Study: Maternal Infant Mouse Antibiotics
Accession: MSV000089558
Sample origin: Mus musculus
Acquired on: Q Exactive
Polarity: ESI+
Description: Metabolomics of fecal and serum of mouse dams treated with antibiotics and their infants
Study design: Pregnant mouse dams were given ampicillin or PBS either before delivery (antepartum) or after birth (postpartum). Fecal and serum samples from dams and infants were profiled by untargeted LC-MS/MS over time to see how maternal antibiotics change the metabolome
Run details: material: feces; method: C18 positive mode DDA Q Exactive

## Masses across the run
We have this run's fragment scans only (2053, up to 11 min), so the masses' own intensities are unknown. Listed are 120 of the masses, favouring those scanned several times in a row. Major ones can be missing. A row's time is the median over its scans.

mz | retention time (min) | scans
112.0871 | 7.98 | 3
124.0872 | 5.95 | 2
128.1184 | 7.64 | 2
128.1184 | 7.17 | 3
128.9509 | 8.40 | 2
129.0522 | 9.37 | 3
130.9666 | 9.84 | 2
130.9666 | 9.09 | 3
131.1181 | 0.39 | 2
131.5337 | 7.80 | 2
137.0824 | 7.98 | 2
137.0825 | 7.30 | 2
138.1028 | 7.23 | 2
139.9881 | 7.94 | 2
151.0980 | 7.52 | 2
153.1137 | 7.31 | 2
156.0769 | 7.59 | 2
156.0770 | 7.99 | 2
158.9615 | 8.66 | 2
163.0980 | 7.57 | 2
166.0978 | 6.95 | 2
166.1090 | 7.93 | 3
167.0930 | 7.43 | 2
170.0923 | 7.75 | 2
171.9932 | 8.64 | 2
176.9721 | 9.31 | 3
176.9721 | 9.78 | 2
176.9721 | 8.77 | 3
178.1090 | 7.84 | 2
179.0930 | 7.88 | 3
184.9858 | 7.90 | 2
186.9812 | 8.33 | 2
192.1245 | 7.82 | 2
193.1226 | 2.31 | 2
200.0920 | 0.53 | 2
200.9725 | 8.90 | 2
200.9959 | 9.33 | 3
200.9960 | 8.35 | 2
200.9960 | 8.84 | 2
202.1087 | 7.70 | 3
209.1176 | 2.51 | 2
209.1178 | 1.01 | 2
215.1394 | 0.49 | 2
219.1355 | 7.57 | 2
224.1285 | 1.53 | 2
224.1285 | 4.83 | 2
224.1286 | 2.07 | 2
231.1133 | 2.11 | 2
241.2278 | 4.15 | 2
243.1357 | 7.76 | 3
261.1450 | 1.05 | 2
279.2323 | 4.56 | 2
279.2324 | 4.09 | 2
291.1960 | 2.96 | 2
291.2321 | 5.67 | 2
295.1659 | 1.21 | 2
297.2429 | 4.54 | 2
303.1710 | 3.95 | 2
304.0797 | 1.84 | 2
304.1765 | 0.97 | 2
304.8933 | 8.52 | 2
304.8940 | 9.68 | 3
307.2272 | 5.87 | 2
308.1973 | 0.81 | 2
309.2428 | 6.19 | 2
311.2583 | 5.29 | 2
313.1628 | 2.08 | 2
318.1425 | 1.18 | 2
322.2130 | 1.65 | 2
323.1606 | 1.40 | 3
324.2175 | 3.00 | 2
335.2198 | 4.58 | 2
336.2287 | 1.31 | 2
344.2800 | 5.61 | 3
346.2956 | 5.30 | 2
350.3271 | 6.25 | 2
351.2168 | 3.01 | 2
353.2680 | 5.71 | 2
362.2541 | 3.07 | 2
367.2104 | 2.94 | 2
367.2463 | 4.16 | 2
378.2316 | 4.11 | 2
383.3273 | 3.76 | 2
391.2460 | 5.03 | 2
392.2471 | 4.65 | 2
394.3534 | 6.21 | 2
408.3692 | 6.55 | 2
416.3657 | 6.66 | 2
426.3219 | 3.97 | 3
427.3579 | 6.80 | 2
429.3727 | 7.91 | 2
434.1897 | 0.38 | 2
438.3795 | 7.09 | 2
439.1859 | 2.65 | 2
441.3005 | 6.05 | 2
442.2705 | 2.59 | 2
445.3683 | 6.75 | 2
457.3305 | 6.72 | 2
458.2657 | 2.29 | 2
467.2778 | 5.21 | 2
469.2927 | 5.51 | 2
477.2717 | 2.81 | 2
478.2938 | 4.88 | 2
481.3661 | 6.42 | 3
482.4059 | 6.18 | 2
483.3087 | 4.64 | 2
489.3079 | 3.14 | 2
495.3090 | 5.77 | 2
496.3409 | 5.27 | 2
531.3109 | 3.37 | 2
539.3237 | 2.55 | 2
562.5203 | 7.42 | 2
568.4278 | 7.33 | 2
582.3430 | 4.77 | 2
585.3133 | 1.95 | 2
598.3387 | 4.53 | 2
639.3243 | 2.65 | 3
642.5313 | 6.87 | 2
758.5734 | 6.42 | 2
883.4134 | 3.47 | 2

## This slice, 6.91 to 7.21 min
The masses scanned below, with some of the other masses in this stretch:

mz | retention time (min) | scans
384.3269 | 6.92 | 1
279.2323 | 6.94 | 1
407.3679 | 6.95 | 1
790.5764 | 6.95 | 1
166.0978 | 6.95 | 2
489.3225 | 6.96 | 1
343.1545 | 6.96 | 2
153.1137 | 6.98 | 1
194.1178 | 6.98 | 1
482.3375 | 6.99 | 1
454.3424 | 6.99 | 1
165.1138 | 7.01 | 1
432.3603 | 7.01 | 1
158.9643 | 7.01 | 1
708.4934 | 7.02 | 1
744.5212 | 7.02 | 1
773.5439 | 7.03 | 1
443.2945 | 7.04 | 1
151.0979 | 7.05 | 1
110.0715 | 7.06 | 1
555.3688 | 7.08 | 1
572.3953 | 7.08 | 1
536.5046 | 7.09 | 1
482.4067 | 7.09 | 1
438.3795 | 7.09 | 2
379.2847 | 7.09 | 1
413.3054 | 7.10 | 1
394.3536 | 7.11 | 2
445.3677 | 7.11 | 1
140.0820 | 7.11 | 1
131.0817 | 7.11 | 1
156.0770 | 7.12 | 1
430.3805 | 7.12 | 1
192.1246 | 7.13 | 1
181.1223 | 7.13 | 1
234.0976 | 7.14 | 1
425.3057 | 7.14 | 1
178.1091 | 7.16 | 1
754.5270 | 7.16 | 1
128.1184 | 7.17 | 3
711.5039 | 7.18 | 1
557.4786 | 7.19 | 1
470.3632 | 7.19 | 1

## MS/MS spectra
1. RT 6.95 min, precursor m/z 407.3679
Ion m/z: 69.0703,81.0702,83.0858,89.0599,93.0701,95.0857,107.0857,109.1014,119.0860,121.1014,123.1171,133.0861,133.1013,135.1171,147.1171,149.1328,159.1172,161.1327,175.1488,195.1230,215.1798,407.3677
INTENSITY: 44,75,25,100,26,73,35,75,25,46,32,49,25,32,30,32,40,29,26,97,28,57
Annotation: The ion is C30H47+. A better scan would help confirm this. Estimated probability 0.95.
Annotated peaks:
407.3677 C30H47+ (precursor)
215.1798 C16H23+
175.1488 C13H19+
161.1327 C12H17+
159.1172 C12H15+
149.1328 C11H17+
147.1171 C11H15+
135.1171 C10H15+
133.1013 C10H13+
123.1171 C9H15+
121.1014 C9H13+
119.0860 C9H11+
109.1014 C8H13+
107.0857 C8H11+
95.0857 C7H11+
93.0701 C7H9+
83.0858 C6H11+
81.0702 C6H9+
69.0703 C5H9+

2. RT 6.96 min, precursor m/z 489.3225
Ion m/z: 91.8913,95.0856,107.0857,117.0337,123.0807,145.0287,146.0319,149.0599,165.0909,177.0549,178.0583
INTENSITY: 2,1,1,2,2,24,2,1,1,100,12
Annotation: Ion formula probably C29H45O6+. Estimated probability 0.72. Class: Cinnamic acids and derivatives.
Annotated peaks:
177.0549 C10H9O3+
145.0287 C9H5O2+

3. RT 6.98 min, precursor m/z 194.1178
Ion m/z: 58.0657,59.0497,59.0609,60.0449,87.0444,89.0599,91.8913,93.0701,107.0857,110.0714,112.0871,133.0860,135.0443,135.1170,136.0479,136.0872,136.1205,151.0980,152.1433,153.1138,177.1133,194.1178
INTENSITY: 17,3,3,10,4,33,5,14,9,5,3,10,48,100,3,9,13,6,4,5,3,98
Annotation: Ion formula probably C11H16NO2+. A better scan would help confirm this. Estimated probability 0.78.
Chance of each structure:
(3-carboxyphenyl)methyl-trimethylazanium, C[N+](C)(C)Cc1cccc(C(=O)O)c1 as [M]+: 24%
(4-carboxyphenyl)methyl-trimethylazanium, C[N+](C)(C)Cc1ccc(C(=O)O)cc1 as [M]+: 13%
1,3-Benzodioxolylbutanamine, CCC(N)Cc1ccc2c(c1)OCO2 as [M+H]+: 5%
something else: 58%
Annotated peaks:
194.1178 C11H16NO2+ (precursor)
135.1170 C10H15+ loss of CHNO2
135.0443 C8H7O2+ loss of C3H9N
107.0857 C8H11+ loss of C3H5NO2
93.0701 C7H9+
60.0449 C2H6NO+
58.0657 C3H8N+

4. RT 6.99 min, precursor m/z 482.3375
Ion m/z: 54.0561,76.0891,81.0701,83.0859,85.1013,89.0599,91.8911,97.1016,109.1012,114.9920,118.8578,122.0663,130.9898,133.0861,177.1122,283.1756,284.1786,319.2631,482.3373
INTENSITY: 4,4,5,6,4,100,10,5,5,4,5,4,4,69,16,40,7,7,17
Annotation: Fragments with one fitting formula: 133.0861 C6H13O3+, 89.0599 C4H9O2+, 83.0859 C6H11+. Often a marker: 133.0861 (polyethylene glycol unit), 89.0599 (polyethylene glycol unit); isomers are possible.

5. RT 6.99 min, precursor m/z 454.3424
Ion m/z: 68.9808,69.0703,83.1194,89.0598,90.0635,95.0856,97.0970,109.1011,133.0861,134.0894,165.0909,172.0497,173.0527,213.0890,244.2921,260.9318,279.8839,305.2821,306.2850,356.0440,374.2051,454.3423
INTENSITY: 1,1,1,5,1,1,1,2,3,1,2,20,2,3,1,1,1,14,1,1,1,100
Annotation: Fragments with one fitting formula: 133.0861 C6H13O3+, 109.1011 C8H13+, 95.0856 C7H11+, 89.0598 C4H9O2+. Often a marker: 89.0598 (polyethylene glycol unit); isomers are possible.

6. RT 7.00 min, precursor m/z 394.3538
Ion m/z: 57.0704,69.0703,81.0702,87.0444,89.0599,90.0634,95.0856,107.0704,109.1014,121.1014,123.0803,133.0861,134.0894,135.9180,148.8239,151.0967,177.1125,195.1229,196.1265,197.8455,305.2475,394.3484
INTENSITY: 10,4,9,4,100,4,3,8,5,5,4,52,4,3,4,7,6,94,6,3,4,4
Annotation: C21H48NO5+; most likely C21H44O5 as [M+NH4]+. No structure assigned. Estimated probability 0.96. Class: Organooxygen compounds.
Chance of each structure for C21H44O5 [M+NH4]+:
2-[2-[2-(2-tridecoxyethoxy)ethoxy]ethoxy]ethanol, CCCCCCCCCCCCCOCCOCCOCCOCCO: 13%
2-[2-[2-(2-tridecan-7-yloxyethoxy)ethoxy]ethoxy]ethanol, CCCCCCC(CCCCCC)OCCOCCOCCOCCO: 6%
CCCCCCCCCCCC(C)OCCOCCOCCOCCO (in silico): 4%
something else: 77%
Annotated peaks:
195.1229 C8H19O5+
151.0967 C6H15O4+
121.1014 C9H13+
109.1014 C8H13+
107.0704 C4H11O3+
81.0702 C6H9+
69.0703 C5H9+
57.0704 C4H9+

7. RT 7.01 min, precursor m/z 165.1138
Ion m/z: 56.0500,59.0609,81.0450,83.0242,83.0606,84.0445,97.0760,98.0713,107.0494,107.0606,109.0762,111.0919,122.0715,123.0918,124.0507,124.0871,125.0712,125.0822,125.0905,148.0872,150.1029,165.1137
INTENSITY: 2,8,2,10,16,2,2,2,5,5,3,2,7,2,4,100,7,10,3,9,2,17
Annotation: The ion is C8H13N4+. Estimated probability 1.00.
Annotated peaks:
165.1137 C8H13N4+ (precursor)
148.0872 C8H10N3+ loss of NH3
125.0822 C5H9N4+ loss of C3H4
124.0871 C6H10N3+ loss of C2H3N
122.0715 C6H8N3+ loss of C2H5N
107.0606 C6H7N2+ loss of C2H6N2
83.0606 C4H7N2+ loss of C4H6N2
59.0609 C2H7N2+

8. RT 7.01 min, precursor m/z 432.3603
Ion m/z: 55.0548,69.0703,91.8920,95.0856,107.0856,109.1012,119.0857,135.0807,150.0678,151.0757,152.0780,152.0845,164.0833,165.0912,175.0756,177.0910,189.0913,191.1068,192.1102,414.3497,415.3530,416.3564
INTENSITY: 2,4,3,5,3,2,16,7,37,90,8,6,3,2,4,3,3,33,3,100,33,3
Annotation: Neutral losses: H2O to 414.3497. Fragments with one fitting formula: 151.0757 C9H11O2+, 135.0807 C9H11O+, 119.0857 C9H11+, 95.0856 C7H11+. Formula candidates: C24H51NO3P+, score 0.17; C26H46N3O2+, score 0.11.

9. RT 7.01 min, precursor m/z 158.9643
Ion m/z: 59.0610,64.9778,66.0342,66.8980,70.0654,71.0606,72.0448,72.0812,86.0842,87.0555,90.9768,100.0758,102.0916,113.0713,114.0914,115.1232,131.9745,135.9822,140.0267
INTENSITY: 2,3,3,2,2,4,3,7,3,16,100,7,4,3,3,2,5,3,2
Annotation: Likely salt cluster ion. A better scan would help confirm this. Estimated probability 0.78.

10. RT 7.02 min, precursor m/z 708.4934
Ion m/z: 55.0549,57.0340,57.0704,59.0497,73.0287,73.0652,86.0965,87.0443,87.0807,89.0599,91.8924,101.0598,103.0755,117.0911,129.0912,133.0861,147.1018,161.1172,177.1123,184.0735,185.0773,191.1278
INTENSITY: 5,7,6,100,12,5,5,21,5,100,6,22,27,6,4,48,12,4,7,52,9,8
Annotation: Fragments with one fitting formula: 147.1018 C7H15O3+, 133.0861 C6H13O3+, 117.0911 C6H13O2+, 103.0755 C5H11O2+, 101.0598 C5H9O2+, 89.0599 C4H9O2+, 87.0807 C5H11O+, 87.0443 C4H7O2+, 73.0652 C4H9O+, 73.0287 C3H5O2+, 59.0497 C3H7O+, 57.0704 C4H9+, 57.0340 C3H5O+. Often a marker: 133.0861 (polyethylene glycol unit), 89.0599 (polyethylene glycol unit); isomers are possible.

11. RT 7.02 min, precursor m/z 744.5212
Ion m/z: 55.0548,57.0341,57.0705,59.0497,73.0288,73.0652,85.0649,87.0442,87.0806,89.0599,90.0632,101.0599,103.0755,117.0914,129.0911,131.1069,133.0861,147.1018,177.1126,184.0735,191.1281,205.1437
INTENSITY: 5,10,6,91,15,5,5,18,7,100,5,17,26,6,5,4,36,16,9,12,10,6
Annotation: Fragments with one fitting formula: 147.1018 C7H15O3+, 133.0861 C6H13O3+, 117.0914 C6H13O2+, 103.0755 C5H11O2+, 101.0599 C5H9O2+, 89.0599 C4H9O2+, 87.0806 C5H11O+, 87.0442 C4H7O2+, 73.0288 C3H5O2+, 59.0497 C3H7O+, 57.0341 C3H5O+. Often a marker: 133.0861 (polyethylene glycol unit), 89.0599 (polyethylene glycol unit); isomers are possible.

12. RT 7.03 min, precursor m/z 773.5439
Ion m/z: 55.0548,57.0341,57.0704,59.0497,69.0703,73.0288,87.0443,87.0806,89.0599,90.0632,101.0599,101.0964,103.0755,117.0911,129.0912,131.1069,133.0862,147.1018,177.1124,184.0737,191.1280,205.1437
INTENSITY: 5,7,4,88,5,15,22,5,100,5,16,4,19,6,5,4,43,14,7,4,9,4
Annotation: Ion formula probably C44H79NaO7P+. Another ion of the same compound would help confirm this. Estimated probability 0.69.
Annotated peaks:
205.1437 C10H21O4+
191.1280 C9H19O4+
147.1018 C7H15O3+
131.1069 C7H15O2+
129.0912 C7H13O2+
117.0911 C6H13O2+
103.0755 C5H11O2+
101.0599 C5H9O2+
87.0806 C5H11O+
87.0443 C4H7O2+
73.0288 C3H5O2+
69.0703 C5H9+
59.0497 C3H7O+
57.0704 C4H9+
57.0341 C3H5O+
55.0548 C4H7+

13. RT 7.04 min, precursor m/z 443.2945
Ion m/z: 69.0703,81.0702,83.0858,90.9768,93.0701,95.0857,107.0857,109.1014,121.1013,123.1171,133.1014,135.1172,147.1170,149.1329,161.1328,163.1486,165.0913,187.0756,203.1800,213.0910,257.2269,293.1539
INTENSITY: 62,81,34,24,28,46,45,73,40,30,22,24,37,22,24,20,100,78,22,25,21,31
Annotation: Ion formula probably C31H39O2+. Estimated probability 0.87. Class: Prenol lipids.
Chance of each structure:
CC(=CCCC(C)=CCC1=C(C)C(=O)c2ccccc2C1=O)CCC=C(C)CCC1OC1(C)C as [M+H-H2O]+: 8%
omega-hydroxymenaquinone-4, CC(=CCCC(C)=CCCC(C)=CCCC(C)=CCC1=C(C)C(=O)c2ccccc2C1=O)CO as [M+H-H2O]+: 8%
CC(C)=CCCC(C)=CCCC(C)=CC=CC(C)=CCC1=C(C)C(=O)c2ccccc2C1=O as [M+H]+ (in silico): 6%
something else: 78%
Annotated peaks:
293.1539 C20H21O2+
257.2269 C19H29+
213.0910 C14H13O2+
203.1800 C15H23+
187.0756 C12H11O2+
165.0913 C10H13O2+
163.1486 C12H19+
161.1328 C12H17+
149.1329 C11H17+
147.1170 C11H15+
135.1172 C10H15+
133.1014 C10H13+
123.1171 C9H15+
121.1013 C9H13+
109.1014 C8H13+
107.0857 C8H11+
95.0857 C7H11+
93.0701 C7H9+
83.0858 C6H11+
81.0702 C6H9+
69.0703 C5H9+

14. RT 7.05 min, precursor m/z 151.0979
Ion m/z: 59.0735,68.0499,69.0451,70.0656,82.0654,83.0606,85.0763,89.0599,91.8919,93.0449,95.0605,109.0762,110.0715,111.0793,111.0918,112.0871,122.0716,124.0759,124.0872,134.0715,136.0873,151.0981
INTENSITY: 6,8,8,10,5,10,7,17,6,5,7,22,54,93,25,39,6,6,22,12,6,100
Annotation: The ion is C7H11N4+. Estimated probability 0.99.
Annotated peaks:
151.0981 C7H11N4+ (precursor)
134.0715 C7H8N3+ loss of NH3
124.0872 C6H10N3+ loss of HCN
122.0716 C6H8N3+ loss of CH3N
112.0871 C5H10N3+ loss of C2HN
111.0918 C6H11N2+ loss of CN2
110.0715 C5H8N3+ loss of C2H3N
109.0762 C6H9N2+ loss of CH2N2
95.0605 C5H7N2+ loss of C2H4N2
93.0449 C5H5N2+ loss of C2H6N2
85.0763 C4H9N2+ loss of C3H2N2
83.0606 C4H7N2+ loss of C3H4N2
82.0654 C5H8N+ loss of C2H3N3
70.0656 C4H8N+ loss of C3H3N3
69.0451 C3H5N2+ loss of C4H6N2
68.0499 C4H6N+ loss of C3H5N3

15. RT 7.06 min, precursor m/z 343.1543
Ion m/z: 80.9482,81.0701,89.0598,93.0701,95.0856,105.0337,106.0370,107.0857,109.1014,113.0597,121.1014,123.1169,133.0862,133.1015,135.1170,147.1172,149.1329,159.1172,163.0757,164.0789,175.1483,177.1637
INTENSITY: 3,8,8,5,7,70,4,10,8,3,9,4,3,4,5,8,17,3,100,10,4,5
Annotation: The ion is C20H23O5+. Estimated probability 0.99. Class: Benzene and substituted derivatives.
Annotated peaks:
163.0757 C10H11O2+
149.1329 C11H17+
147.1172 C11H15+
135.1170 C10H15+
123.1169 C9H15+
121.1014 C9H13+
109.1014 C8H13+
107.0857 C8H11+
105.0337 C7H5O+
95.0856 C7H11+
93.0701 C7H9+
81.0701 C6H9+

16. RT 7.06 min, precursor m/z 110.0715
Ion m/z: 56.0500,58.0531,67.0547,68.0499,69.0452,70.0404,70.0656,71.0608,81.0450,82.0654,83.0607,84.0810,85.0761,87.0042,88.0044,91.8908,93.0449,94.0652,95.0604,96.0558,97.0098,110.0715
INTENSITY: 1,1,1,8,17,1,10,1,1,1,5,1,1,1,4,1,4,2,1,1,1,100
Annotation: The ion is C5H8N3+. Estimated probability 1.00.
Annotated peaks:
110.0715 C5H8N3+ (precursor)
96.0558 C4H6N3+ loss of CH2
93.0449 C5H5N2+ loss of NH3
83.0607 C4H7N2+ loss of HCN
81.0450 C4H5N2+ loss of CH3N
71.0608 C3H7N2+ loss of C2HN
70.0656 C4H8N+ loss of CN2
69.0452 C3H5N2+ loss of C2H3N
68.0499 C4H6N+ loss of CH2N2
56.0500 C3H6N+ loss of C2H2N2

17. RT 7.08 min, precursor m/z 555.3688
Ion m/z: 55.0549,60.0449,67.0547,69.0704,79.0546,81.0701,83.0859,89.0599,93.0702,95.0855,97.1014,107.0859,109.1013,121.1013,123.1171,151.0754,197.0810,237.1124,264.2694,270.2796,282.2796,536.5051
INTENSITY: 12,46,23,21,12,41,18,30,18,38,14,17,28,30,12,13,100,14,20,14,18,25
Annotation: The ion is C34H51O6+. A better scan would help confirm this. Estimated probability 0.92.
Annotated peaks:
237.1124 C13H17O4+
197.0810 C10H13O4+
151.0754 C9H11O2+
123.1171 C9H15+
121.1013 C9H13+
109.1013 C8H13+
107.0859 C8H11+
97.1014 C7H13+
95.0855 C7H11+
93.0702 C7H9+
83.0859 C6H11+
81.0701 C6H9+
79.0546 C6H7+
69.0704 C5H9+
67.0547 C5H7+
55.0549 C4H7+

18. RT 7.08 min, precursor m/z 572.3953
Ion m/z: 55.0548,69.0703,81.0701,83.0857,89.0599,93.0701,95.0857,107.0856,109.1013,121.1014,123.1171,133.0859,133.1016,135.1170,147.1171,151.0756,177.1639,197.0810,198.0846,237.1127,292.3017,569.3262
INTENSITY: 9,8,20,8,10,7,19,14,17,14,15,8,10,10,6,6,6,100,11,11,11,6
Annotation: C34H54NO6+; most likely C34H50O6 as [M+NH4]+. No structure assigned. Estimated probability 0.81.
Annotated peaks:
237.1127 C13H17O4+
197.0810 C10H13O4+
177.1639 C13H21+
151.0756 C9H11O2+
147.1171 C11H15+
135.1170 C10H15+
133.1016 C10H13+
123.1171 C9H15+
121.1014 C9H13+
109.1013 C8H13+
107.0856 C8H11+
95.0857 C7H11+
93.0701 C7H9+
83.0857 C6H11+
81.0701 C6H9+
69.0703 C5H9+
55.0548 C4H7+

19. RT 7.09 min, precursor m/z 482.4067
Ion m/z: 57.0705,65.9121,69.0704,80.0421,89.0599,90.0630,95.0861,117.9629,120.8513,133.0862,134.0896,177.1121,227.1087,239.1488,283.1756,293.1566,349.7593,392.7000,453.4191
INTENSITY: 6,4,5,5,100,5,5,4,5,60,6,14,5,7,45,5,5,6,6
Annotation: C25H56NO7+; most likely C25H52O7 as [M+NH4]+. No structure assigned. Estimated probability 0.90. Class: Organooxygen compounds.
Chance of each structure for C25H52O7 [M+NH4]+:
CCCCCCCCCCCCCOCCOCCOCCOCCOCCOCCO: 28%
CCCCCCCCCCCC(C)OCCOCCOCCOCCOCCOCCO (in silico): 6%
something else: 66%
Annotated peaks:
283.1756 C12H27O7+
239.1488 C10H23O6+
95.0861 C7H11+
69.0704 C5H9+
57.0705 C4H9+

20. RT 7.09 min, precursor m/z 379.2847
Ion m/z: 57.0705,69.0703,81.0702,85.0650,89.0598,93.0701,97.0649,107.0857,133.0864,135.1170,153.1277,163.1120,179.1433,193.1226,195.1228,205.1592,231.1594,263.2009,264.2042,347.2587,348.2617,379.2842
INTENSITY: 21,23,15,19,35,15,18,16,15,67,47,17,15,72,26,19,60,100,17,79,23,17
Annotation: C23H39O4+; most likely C23H38O4 as [M+H]+. No structure assigned. Estimated probability 0.95.
Annotated peaks:
379.2842 C23H39O4+ (precursor)
347.2587 C22H35O3+ loss of CH4O
263.2009 C17H27O2+
231.1594 C12H23O4+
205.1592 C14H21O+
193.1226 C12H17O2+
179.1433 C12H19O+
163.1120 C11H15O+
153.1277 C10H17O+
135.1170 C10H15+
107.0857 C8H11+
97.0649 C6H9O+
93.0701 C7H9+
85.0650 C5H9O+
81.0702 C6H9+
69.0703 C5H9+
57.0705 C4H9+

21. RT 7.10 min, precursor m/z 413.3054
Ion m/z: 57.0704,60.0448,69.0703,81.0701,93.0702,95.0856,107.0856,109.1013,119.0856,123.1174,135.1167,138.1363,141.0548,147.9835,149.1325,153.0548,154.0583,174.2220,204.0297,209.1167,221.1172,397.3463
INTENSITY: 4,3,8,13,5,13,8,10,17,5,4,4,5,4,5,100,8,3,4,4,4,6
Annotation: The ion is C27H41O3+. Estimated probability 1.00. Class: Prenol lipids.
Annotated peaks:
221.1172 C13H17O3+
209.1167 C12H17O3+
153.0548 C8H9O3+
149.1325 C11H17+
141.0548 C7H9O3+
135.1167 C10H15+
123.1174 C9H15+
119.0856 C9H11+
109.1013 C8H13+
107.0856 C8H11+
95.0856 C7H11+
93.0702 C7H9+
81.0701 C6H9+
69.0703 C5H9+

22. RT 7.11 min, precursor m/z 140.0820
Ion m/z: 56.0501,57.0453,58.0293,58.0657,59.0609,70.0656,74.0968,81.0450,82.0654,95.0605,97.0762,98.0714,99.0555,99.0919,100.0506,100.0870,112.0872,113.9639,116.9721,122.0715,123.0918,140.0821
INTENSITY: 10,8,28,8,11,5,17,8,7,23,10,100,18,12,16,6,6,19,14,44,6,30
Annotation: The ion is C6H10N3O+. Estimated probability 0.99.
Annotated peaks:
140.0821 C6H10N3O+ (precursor)
122.0715 C6H8N3+ loss of H2O
112.0872 C5H10N3+ loss of CO
100.0506 C3H6N3O+ loss of C3H4
99.0555 C4H7N2O+ loss of C2H3N
98.0714 C4H8N3+ loss of C2H2O
97.0762 C5H9N2+ loss of HNCO
95.0605 C5H7N2+ loss of CH3NO
82.0654 C5H8N+ loss of CH2N2O
81.0450 C4H5N2+ loss of C2H5NO
70.0656 C4H8N+ loss of C2H2N2O
59.0609 C2H7N2+ loss of C4H3NO
58.0657 C3H8N+ loss of C3H2N2O
58.0293 C2H4NO+ loss of C4H6N2
57.0453 C2H5N2+ loss of C4H5NO
56.0501 C3H6N+ loss of C3H4N2O

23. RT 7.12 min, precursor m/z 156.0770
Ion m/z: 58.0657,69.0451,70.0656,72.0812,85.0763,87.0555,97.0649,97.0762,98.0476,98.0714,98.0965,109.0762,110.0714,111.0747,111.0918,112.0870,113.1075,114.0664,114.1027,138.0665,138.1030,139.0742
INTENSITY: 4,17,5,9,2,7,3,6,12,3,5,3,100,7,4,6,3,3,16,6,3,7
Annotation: Tentatively histidine, NC(Cc1c[nH]cn1)C(=O)O (C6H9N3O2, [M+H]+). Estimated probability 0.62.
Chance of each structure for C6H9N3O2 [M+H]+:
histidine, NC(Cc1c[nH]cn1)C(=O)O: 62%
something else: 38%
Annotated peaks:
138.0665 C6H8N3O+ loss of H2O
112.0870 C5H10N3+ loss of CO2
110.0714 C5H8N3+ loss of CH2O2
97.0762 C5H9N2+ loss of CHNO2
87.0555 C3H7N2O+ loss of C3H3NO
72.0812 C4H10N+ loss of C2N2O2
70.0656 C4H8N+ loss of C2H2N2O2
69.0451 C3H5N2+ loss of C3H5NO2
58.0657 C3H8N+ loss of C3H2N2O2

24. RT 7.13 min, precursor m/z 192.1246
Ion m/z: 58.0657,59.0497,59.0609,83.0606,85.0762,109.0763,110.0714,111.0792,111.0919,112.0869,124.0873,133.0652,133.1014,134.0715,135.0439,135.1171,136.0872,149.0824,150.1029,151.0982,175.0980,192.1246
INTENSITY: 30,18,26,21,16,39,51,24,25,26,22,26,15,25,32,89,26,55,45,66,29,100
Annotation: Ion formula probably C9H14N5+. Estimated probability 0.88.
Annotated peaks:
192.1246 C9H14N5+ (precursor)
175.0980 C9H11N4+ loss of NH3
151.0982 C7H11N4+ loss of C2H3N
150.1029 C8H12N3+ loss of CH2N2
149.0824 C7H9N4+ loss of C2H5N
136.0872 C7H10N3+ loss of C2H4N2
134.0715 C7H8N3+ loss of C2H6N2
124.0873 C6H10N3+ loss of C3H4N2
112.0869 C5H10N3+ loss of C4H4N2
111.0919 C6H11N2+ loss of C3H3N3
110.0714 C5H8N3+ loss of C4H6N2
109.0763 C6H9N2+ loss of C3H5N3
85.0762 C4H9N2+
83.0606 C4H7N2+
59.0609 C2H7N2+
58.0657 C3H8N+

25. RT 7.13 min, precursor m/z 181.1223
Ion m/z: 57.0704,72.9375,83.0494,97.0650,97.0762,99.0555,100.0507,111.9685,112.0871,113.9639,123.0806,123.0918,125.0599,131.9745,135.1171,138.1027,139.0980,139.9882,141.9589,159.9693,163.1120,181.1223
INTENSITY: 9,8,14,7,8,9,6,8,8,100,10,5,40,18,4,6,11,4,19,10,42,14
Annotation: C11H17O2+; most likely C11H16O2 as [M+H]+. No structure assigned. Some main peaks are unassigned, so the spectrum may be mixed.

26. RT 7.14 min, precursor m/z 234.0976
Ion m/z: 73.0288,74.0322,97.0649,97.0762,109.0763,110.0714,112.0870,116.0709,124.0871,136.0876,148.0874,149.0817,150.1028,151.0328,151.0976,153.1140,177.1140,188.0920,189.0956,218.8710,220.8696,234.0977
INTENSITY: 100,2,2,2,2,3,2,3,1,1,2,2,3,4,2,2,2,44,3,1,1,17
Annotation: C9H16NO6+; most likely C9H15NO6 as [M+H]+. No structure assigned. Estimated probability 0.81. Class: Carboxylic acids and derivatives. A better scan would help confirm this.
Chance of each structure for C9H15NO6 [M+H]+:
2-[bis(2-formyloxyethyl)amino]ethyl formate, O=COCCN(CCOC=O)CCOC=O: 41%
3-[bis(2-formyloxyethyl)amino]propanoic acid, O=COCCN(CCOC=O)CCC(=O)O: 4%
something else: 55%
Annotated peaks:
234.0977 C9H16NO6+ (precursor)
188.0920 C8H14NO4+ loss of CH2O2
73.0288 C3H5O2+

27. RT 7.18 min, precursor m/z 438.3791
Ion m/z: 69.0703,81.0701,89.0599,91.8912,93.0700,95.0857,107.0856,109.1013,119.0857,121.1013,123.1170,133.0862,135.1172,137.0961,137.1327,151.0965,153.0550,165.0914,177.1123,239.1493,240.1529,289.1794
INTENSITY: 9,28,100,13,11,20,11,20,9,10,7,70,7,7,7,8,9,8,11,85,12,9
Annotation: C23H52NO6+; most likely C23H48O6 as [M+NH4]+. No structure assigned. Estimated probability 0.87. Class: Organooxygen compounds. A better scan would help confirm this.
Chance of each structure for C23H48O6 [M+NH4]+:
2-[2-[2-[2-(2-tridecoxyethoxy)ethoxy]ethoxy]ethoxy]ethanol, CCCCCCCCCCCCCOCCOCCOCCOCCOCCO: 15%
CCCCCCCCCCCC(C)OCCOCCOCCOCCOCCO (in silico): 11%
something else: 74%
Annotated peaks:
239.1493 C10H23O6+
165.0914 C10H13O2+
151.0965 C6H15O4+
137.1327 C10H17+
137.0961 C9H13O+
135.1172 C10H15+
123.1170 C9H15+
121.1013 C9H13+
119.0857 C9H11+
109.1013 C8H13+
107.0856 C8H11+
95.0857 C7H11+
93.0700 C7H9+
81.0701 C6H9+
69.0703 C5H9+

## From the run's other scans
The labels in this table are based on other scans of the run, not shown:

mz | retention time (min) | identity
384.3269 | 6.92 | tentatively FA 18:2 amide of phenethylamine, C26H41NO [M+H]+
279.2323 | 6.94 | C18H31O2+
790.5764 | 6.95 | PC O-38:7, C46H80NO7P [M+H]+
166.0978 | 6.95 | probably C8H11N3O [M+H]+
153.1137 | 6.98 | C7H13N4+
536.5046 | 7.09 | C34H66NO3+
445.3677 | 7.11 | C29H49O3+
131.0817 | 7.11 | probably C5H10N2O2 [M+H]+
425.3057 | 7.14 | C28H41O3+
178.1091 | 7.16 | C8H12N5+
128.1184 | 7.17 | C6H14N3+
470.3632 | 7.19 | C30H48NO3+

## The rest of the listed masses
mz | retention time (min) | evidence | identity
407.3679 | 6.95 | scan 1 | probably C30H47+
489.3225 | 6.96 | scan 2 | tentatively C29H45O6+
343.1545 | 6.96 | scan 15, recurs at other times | C20H23O5+ (perhaps background, or a peak's tail)
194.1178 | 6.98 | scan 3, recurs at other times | tentatively C11H16NO2+ (perhaps background, or a peak's tail)
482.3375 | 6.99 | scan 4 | unknown
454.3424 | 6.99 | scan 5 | unknown
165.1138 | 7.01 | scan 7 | C8H13N4+
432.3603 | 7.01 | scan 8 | unknown
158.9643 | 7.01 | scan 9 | probably a salt cluster ion
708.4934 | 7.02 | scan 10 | unknown
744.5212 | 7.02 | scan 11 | unknown
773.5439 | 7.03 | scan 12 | tentatively C44H79NaO7P+
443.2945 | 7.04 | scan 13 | tentatively C31H39O2+
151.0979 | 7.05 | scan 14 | C7H11N4+
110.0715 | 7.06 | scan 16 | C5H8N3+
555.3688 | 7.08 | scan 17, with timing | probably [M+H]+ of the molecule that gives 572.3953 (C34H50O6)
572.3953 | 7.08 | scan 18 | probably C34H50O6 [M+NH4]+
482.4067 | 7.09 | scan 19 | probably C25H52O7 [M+NH4]+
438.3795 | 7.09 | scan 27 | probably C23H48O6 [M+NH4]+
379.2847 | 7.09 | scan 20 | probably C23H38O4 [M+H]+
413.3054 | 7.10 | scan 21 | C27H41O3+
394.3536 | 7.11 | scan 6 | probably C21H44O5 [M+NH4]+
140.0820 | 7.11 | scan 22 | C6H10N3O+
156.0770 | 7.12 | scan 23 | tentatively histidine, C6H9N3O2 [M+H]+
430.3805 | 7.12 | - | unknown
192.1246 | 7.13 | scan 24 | tentatively C9H14N5+
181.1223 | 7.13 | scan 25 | probably C11H16O2 [M+H]+ (the spectrum may be mixed)
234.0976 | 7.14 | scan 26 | probably C9H15NO6 [M+H]+
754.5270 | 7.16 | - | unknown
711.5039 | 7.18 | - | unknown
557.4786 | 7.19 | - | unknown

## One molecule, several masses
- At 7.08 min, 2 masses probably come from one molecule, C34H50O6: 572.3953 [M+NH4]+ and 555.3688 [M+H]+.